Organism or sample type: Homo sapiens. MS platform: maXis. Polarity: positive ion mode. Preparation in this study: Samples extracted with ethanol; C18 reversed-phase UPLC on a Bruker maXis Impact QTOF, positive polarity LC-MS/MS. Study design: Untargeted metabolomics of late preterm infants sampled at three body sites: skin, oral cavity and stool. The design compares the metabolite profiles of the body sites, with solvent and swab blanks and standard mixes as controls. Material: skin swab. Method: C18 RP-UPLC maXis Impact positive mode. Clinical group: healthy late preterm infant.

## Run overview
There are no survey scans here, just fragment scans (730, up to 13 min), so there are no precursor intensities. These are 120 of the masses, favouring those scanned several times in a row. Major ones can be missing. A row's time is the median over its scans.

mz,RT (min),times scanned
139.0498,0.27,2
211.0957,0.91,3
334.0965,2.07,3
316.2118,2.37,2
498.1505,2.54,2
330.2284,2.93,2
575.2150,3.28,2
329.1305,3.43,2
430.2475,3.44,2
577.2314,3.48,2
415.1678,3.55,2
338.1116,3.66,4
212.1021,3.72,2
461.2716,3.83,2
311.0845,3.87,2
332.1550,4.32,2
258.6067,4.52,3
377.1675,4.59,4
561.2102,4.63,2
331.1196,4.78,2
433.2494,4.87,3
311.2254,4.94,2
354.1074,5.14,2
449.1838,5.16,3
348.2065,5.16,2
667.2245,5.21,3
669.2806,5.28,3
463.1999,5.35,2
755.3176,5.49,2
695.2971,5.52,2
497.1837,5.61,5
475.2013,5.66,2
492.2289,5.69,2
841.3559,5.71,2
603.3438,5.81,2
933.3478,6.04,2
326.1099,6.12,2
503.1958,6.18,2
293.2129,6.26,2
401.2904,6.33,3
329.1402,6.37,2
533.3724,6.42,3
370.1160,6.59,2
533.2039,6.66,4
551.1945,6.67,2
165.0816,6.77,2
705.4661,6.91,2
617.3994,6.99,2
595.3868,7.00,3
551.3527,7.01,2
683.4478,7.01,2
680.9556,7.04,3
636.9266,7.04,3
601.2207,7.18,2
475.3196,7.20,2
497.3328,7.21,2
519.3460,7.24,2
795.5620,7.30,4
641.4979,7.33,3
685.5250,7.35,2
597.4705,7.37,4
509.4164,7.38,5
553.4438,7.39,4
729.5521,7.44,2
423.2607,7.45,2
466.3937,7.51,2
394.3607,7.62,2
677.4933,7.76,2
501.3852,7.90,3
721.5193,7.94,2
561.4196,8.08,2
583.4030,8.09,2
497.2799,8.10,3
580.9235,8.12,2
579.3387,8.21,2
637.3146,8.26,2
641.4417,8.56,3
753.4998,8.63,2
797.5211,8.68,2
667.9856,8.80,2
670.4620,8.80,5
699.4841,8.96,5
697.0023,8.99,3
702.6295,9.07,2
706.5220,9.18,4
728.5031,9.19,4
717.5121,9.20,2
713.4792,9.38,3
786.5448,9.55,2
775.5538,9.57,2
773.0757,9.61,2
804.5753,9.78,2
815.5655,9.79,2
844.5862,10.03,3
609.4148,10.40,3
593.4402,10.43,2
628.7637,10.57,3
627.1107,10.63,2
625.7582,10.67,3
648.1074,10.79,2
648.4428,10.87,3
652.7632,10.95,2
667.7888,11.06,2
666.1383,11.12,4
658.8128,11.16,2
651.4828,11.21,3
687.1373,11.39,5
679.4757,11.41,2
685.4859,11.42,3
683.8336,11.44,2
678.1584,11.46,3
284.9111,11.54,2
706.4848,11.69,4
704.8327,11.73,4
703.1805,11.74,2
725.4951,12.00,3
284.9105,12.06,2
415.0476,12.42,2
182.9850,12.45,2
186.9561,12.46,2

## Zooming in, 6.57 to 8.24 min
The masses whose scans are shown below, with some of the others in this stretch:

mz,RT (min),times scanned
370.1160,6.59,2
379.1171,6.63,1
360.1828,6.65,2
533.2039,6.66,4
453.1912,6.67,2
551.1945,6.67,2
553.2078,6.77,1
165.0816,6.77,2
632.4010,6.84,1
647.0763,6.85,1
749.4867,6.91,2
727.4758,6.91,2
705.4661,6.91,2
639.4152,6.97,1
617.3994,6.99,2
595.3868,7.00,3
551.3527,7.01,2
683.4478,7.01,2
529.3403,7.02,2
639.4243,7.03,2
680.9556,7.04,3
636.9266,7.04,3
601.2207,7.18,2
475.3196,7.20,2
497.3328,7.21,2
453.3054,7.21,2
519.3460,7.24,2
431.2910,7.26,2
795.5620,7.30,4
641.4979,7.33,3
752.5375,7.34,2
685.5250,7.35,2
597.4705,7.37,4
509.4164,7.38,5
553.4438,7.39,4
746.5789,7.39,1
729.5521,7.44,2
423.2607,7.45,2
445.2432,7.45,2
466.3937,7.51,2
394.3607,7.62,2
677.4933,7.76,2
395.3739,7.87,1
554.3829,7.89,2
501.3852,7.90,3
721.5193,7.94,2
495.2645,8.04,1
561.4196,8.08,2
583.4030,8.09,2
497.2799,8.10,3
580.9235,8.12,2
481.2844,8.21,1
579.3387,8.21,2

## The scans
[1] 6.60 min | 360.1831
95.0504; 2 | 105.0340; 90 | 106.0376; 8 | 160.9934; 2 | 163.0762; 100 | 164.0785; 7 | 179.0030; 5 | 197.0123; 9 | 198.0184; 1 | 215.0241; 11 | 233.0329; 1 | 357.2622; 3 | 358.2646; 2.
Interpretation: [M+NH4]+ of C20H22O5; best candidate, uncertain: Di(propylene glycol) dibenzoate, CC(COCC(C)OC(=O)c1ccccc1)OC(=O)c1ccccc1.
Annotated peaks: 105.0340 C7H5O+; 163.0762 C10H11O2+
Structure candidates for C20H22O5 [M+NH4]+, most likely first: Di(propylene glycol) dibenzoate, CC(COCC(C)OC(=O)c1ccccc1)OC(=O)c1ccccc1 (0.62); 2-(2-benzoyloxypropoxy)propyl benzoate, CC(COC(=O)c1ccccc1)OCC(C)OC(=O)c1ccccc1 (0.14); 2-(1-benzoyloxypropan-2-yloxy)propyl benzoate, CC(COC(=O)c1ccccc1)OC(C)COC(=O)c1ccccc1 (0.06); 3-(3-benzoyloxypropoxy)propyl benzoate, O=C(OCCCOCCCOC(=O)c1ccccc1)c1ccccc1 (0.04); something else (0.14)

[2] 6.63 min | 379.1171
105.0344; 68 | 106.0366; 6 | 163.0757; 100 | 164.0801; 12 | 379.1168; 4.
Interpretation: C20H20NaO6+; most likely C20H20O6 as [M+Na]+. No structure assigned. A better scan would help confirm this.
Annotated peaks: 105.0344 C7H5O+; 163.0757 C10H11O2+; 379.1168 precursor

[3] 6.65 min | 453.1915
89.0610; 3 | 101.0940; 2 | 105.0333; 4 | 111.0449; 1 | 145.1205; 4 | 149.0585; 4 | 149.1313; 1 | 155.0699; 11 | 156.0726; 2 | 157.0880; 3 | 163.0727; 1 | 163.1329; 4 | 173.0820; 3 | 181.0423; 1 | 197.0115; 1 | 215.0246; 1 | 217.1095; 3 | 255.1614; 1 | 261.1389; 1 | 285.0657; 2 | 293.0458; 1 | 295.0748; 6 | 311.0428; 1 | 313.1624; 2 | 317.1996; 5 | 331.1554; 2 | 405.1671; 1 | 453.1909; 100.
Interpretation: Tentative composition C24H30NaO7+. A better scan would help confirm this.
Annotated peaks: 105.0333 C7H5O+; 111.0449 C6H7O2+; 157.0880 C8H13O3+; 163.0727 C8H12NaO2+; 163.1329 C8H19O3+; 173.0820 C8H13O4+; 217.1095 C10H17O5+; 255.1614 C14H23O4+; 293.0458 C15H10NaO5+; 405.1671 C23H26NaO5+ loss of CH4O2; 453.1909 precursor
Structure candidates for C24H30O7 [M+Na]+, most likely first: CC(COCCOCCOCC(C)OC(=O)c1ccccc1)OC(=O)c1ccccc1 (0.16); something else (0.84)

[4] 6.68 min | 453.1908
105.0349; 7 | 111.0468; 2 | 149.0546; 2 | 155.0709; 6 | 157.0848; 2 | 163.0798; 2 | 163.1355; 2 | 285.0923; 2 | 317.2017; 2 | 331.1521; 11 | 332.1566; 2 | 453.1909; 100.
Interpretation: Tentative composition C24H30NaO7+. A better scan would help confirm this.
Annotated peaks: 105.0349 C7H5O+; 155.0709 C8H11O3+; 285.0923 C11H18NaO7+; 453.1909 precursor
Structure candidates for C24H30O7 [M+Na]+, most likely first: CC(COCCOCCOCC(C)OC(=O)c1ccccc1)OC(=O)c1ccccc1 (0.16); something else (0.84)

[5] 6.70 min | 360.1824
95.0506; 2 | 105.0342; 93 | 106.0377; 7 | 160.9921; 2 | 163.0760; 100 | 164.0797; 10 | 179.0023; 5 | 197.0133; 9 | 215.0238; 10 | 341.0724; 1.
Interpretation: [M+NH4]+ of C20H22O5; best candidate, uncertain: Di(propylene glycol) dibenzoate, CC(COCC(C)OC(=O)c1ccccc1)OC(=O)c1ccccc1. Likely class: Benzene and substituted derivatives.
Annotated peaks: 105.0342 C7H5O+; 163.0760 C10H11O2+
Structure candidates for C20H22O5 [M+NH4]+, most likely first: Di(propylene glycol) dibenzoate, CC(COCC(C)OC(=O)c1ccccc1)OC(=O)c1ccccc1 (0.62); 2-(2-benzoyloxypropoxy)propyl benzoate, CC(COC(=O)c1ccccc1)OCC(C)OC(=O)c1ccccc1 (0.14); 2-(1-benzoyloxypropan-2-yloxy)propyl benzoate, CC(COC(=O)c1ccccc1)OC(C)COC(=O)c1ccccc1 (0.06); 3-(3-benzoyloxypropoxy)propyl benzoate, O=C(OCCCOCCCOC(=O)c1ccccc1)c1ccccc1 (0.04); something else (0.14)

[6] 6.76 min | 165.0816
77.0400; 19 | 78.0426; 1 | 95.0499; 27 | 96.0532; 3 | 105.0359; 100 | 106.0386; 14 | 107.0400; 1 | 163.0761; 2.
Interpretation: Tentative composition C10H11O2+. What was isolated is the M+2 isotope of that ion.

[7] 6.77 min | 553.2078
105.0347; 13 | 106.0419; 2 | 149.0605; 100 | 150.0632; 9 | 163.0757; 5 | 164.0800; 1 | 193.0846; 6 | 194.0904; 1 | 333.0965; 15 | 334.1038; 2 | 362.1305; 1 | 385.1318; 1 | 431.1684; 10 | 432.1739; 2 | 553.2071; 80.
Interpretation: C28H34NaO10+; most likely C28H34O10 as [M+Na]+. No structure assigned.
Annotated peaks: 105.0347 C7H5O+; 149.0605 C9H9O2+; 163.0757 C10H11O2+; 553.2071 precursor

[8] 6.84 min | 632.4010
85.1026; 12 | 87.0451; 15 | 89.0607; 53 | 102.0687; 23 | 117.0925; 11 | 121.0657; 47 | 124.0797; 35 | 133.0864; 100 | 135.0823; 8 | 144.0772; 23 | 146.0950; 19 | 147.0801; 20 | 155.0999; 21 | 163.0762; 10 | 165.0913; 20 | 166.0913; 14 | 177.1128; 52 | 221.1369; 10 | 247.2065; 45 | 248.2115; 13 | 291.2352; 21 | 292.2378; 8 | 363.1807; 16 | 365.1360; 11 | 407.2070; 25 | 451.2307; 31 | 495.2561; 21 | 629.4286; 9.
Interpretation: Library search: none. Formula: undetermined. By mass alone: 89.0607 C4H9O2+, 87.0451 C4H7O2+, 85.1026 C6H13+. Often a marker: 89.0607 (polyethylene glycol unit); isomers are possible.

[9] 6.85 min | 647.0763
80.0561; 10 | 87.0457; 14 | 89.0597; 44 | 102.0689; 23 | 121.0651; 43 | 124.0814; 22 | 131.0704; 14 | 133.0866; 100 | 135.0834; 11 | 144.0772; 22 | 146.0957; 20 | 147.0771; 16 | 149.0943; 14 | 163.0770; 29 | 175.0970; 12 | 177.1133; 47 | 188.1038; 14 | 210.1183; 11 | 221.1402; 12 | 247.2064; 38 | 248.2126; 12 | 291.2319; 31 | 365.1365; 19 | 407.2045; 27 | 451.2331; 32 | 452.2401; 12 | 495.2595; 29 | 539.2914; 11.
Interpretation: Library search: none. Formula: undetermined. By mass alone: 89.0597 C4H9O2+, 87.0457 C4H7O2+. Often a marker: 89.0597 (polyethylene glycol unit); isomers are possible.

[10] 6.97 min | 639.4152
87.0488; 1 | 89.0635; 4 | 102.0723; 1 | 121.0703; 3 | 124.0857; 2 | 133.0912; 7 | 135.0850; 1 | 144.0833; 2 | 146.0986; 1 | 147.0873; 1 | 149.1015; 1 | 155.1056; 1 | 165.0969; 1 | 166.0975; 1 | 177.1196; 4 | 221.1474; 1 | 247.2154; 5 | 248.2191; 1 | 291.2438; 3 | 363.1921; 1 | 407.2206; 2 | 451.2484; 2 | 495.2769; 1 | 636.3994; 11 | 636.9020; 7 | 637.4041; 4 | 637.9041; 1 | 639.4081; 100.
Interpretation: Tentative composition C33H60NaO10+. A better scan would help confirm this.

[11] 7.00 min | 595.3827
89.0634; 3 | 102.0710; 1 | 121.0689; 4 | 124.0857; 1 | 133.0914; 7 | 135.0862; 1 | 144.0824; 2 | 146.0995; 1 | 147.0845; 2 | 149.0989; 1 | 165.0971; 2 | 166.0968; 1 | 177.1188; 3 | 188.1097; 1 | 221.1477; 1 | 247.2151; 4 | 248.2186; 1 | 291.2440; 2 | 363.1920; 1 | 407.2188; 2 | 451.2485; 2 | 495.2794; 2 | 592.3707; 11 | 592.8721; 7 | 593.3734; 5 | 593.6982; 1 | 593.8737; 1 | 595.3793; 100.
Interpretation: Tentative composition C31H56NaO9+. A better scan would help confirm this.

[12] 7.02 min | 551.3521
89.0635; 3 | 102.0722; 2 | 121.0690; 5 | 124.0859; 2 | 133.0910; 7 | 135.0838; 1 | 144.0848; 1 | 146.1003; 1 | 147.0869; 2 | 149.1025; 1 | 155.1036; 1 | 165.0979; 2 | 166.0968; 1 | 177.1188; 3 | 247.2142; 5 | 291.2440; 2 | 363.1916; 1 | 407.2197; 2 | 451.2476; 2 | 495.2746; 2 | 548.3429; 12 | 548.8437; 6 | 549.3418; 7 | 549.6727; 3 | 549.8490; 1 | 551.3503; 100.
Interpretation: Tentative composition C29H52NaO8+. Another ion of the same compound would help confirm this.

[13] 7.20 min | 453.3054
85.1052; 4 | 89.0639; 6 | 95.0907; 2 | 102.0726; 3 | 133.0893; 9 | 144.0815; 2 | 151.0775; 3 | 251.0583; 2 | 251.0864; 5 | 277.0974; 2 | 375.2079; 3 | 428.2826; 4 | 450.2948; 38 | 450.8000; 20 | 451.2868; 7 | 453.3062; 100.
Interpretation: Tentative composition C22H45O9+. The call may need more than this one scan.

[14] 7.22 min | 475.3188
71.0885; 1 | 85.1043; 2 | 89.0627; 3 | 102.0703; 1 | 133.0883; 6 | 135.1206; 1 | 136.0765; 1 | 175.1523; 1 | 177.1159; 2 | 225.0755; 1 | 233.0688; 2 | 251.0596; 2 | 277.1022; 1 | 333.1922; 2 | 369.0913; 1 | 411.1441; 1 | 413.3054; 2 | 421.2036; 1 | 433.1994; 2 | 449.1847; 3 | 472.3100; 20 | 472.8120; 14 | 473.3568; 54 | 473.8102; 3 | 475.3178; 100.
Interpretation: Tentative composition C27H43N2O5+. The call may need more than this one scan.

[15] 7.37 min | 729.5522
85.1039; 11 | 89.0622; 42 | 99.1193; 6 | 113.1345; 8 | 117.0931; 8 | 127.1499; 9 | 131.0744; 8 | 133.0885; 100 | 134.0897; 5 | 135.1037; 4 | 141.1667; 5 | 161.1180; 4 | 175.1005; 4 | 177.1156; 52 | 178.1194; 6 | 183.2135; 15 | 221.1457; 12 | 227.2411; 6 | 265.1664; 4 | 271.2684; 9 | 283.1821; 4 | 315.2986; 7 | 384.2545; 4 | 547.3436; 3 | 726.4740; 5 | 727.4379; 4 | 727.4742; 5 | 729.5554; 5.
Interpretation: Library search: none. Formula: undetermined. By mass alone: 127.1499 C9H19+, 117.0931 C6H13O2+, 113.1345 C8H17+.

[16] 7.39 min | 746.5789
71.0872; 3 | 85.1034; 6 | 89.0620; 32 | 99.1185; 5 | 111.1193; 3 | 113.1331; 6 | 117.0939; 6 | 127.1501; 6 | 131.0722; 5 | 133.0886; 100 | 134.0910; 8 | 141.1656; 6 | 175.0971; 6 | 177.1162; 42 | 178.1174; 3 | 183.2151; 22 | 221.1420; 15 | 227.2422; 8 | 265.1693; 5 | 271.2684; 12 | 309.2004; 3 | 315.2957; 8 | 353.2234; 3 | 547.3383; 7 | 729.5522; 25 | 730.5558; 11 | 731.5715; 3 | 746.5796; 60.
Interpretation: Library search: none. Formula: undetermined. Mass differences fit NH3 to 729.5522. By mass alone: 141.1656 C10H21+, 127.1501 C9H19+, 113.1331 C8H17+.

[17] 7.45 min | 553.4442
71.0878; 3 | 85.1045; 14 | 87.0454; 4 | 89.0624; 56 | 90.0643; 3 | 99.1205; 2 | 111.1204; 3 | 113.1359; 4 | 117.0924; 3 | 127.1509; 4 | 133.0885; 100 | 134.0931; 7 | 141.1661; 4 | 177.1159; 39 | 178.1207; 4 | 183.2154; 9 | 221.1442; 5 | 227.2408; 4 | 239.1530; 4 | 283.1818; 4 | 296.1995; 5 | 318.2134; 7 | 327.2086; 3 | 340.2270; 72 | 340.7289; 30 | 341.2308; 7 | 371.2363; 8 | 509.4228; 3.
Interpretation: Tentative composition C28H61N2O8+. Another ion of the same compound would help confirm this. Much of the strong signal is not assigned to this ion.

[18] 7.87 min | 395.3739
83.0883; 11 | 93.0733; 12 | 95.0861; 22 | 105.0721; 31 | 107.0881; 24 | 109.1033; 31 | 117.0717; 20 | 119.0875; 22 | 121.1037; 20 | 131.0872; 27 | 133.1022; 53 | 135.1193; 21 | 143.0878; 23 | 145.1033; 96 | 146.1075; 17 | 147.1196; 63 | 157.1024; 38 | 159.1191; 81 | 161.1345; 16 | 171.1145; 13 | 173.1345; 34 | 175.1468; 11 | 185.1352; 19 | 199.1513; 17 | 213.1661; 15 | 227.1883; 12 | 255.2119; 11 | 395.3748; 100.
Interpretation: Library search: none. Formula: undetermined. By mass alone: 109.1033 C8H13+.

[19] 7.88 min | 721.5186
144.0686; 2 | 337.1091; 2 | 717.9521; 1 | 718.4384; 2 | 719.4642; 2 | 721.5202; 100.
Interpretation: Tentative composition C40H74NaO9+. Another ion of the same compound would help confirm this.

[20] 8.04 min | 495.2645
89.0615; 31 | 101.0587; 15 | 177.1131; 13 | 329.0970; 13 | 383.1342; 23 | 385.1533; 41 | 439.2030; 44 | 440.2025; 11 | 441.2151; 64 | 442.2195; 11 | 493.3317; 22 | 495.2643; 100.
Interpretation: C30H40O4P+; most likely C30H39O4P as [M+H]+. No structure assigned. A better scan would help confirm this.
Annotated peaks: 329.0970 C18H18O4P+; 385.1533 C22H26O4P+; 439.2030 C26H32O4P+ loss of C4H8; 441.2151 C26H34O4P+ loss of C4H6; 495.2643 precursor
Structure candidates for C30H39O4P [M+H]+, most likely first: tris(4-tert-butylphenyl) phosphate, CC(C)(C)c1ccc(OP(=O)(Oc2ccc(C(C)(C)C)cc2)Oc2ccc(C(C)(C)C)cc2)cc1 (0.29); tris[4-(2-methylpropyl)phenyl] phosphate, CC(C)Cc1ccc(OP(=O)(Oc2ccc(CC(C)C)cc2)Oc2ccc(CC(C)C)cc2)cc1 (0.09); something else (0.62)

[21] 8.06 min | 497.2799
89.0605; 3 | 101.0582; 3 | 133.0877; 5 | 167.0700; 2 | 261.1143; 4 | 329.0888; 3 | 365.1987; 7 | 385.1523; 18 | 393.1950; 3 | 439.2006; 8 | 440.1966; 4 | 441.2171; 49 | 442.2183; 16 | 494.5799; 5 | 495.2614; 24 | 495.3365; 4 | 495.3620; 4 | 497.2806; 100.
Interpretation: [M+Na]+ of C28H43O4P; best candidate, uncertain: bis(2,4-ditert-butylphenyl) hydrogen phosphate, CC(C)(C)c1ccc(OP(=O)(O)Oc2ccc(C(C)(C)C)cc2C(C)(C)C)c(C(C)(C)C)c1. Another ion of the same compound would help confirm this.
Annotated peaks: 329.0888 C16H19NaO4P+; 385.1523 C20H27NaO4P+; 439.2006 C24H33NaO4P+ loss of C4H10; 441.2171 C24H35NaO4P+ loss of C4H8; 497.2806 precursor

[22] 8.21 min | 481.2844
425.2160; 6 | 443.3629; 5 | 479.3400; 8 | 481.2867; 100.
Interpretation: Tentative composition C32H37N2O2+. A better scan would help confirm this.

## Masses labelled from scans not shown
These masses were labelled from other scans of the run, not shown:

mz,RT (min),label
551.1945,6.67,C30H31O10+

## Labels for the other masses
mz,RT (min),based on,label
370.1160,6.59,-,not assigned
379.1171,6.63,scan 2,probably C20H20O6 [M+Na]+
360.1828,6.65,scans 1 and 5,"tentatively Di(propylene glycol) dibenzoate, C20H22O5 [M+NH4]+, usually a lab contaminant"
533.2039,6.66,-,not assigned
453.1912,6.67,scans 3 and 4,tentatively C24H30NaO7+
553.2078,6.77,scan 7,probably C28H34O10 [M+Na]+
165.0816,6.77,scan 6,perhaps an isotope peak of C10H11O2+
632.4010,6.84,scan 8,not assigned
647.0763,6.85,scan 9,not assigned
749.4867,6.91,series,"likely an ethoxylated polymer, in a series 44.026 Da apart in neutral mass"
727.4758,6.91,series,"likely an ethoxylated polymer, in a series 44.026 Da apart in neutral mass"
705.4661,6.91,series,"likely an ethoxylated polymer, in a series 44.026 Da apart in neutral mass"
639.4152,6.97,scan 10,tentatively C33H60NaO10+
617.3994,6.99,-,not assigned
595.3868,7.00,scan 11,tentatively C31H56NaO9+
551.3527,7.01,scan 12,tentatively C29H52NaO8+
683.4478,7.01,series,"likely an ethoxylated polymer, in a series 44.026 Da apart in neutral mass"
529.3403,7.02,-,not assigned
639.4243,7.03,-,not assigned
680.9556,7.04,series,"likely an ethoxylated polymer, in a series 44.026 Da apart in neutral mass"
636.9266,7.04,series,"likely an ethoxylated polymer, in a series 44.026 Da apart in neutral mass"
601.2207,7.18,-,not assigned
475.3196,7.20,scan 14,tentatively C27H43N2O5+
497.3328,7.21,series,"likely an ethoxylated polymer, in a series 44.026 Da apart in neutral mass"
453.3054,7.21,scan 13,"tentatively C22H45O9+, in a PEG-type series, so probably a contaminant"
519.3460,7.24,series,"likely an ethoxylated polymer, in a series 44.026 Da apart in neutral mass"
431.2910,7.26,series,"likely an ethoxylated polymer, in a series 44.026 Da apart in neutral mass"
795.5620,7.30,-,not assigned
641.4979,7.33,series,"likely an ethoxylated polymer, in a series 44.026 Da apart in neutral mass"
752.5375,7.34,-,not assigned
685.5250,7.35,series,"likely an ethoxylated polymer, in a series 44.026 Da apart in neutral mass"
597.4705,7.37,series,"likely an ethoxylated polymer, in a series 44.026 Da apart in neutral mass"
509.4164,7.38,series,"likely an ethoxylated polymer, in a series 44.026 Da apart in neutral mass"
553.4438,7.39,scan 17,tentatively C28H61N2O8+ (the spectrum may be mixed)
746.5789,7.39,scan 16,not assigned
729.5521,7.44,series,"likely an ethoxylated polymer, in a series 44.026 Da apart in neutral mass"
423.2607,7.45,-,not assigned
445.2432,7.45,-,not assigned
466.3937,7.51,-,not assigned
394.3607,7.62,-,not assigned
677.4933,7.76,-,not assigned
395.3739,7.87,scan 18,not assigned
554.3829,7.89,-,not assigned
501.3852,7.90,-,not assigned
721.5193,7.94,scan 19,tentatively C40H74NaO9+
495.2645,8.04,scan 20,probably C30H39O4P [M+H]+
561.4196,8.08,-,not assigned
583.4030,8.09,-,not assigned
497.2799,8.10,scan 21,"tentatively bis(2,4-ditert-butylphenyl) hydrogen phosphate, C28H43O4P [M+Na]+, usually a lab contaminant"
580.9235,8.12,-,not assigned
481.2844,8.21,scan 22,tentatively C32H37N2O2+
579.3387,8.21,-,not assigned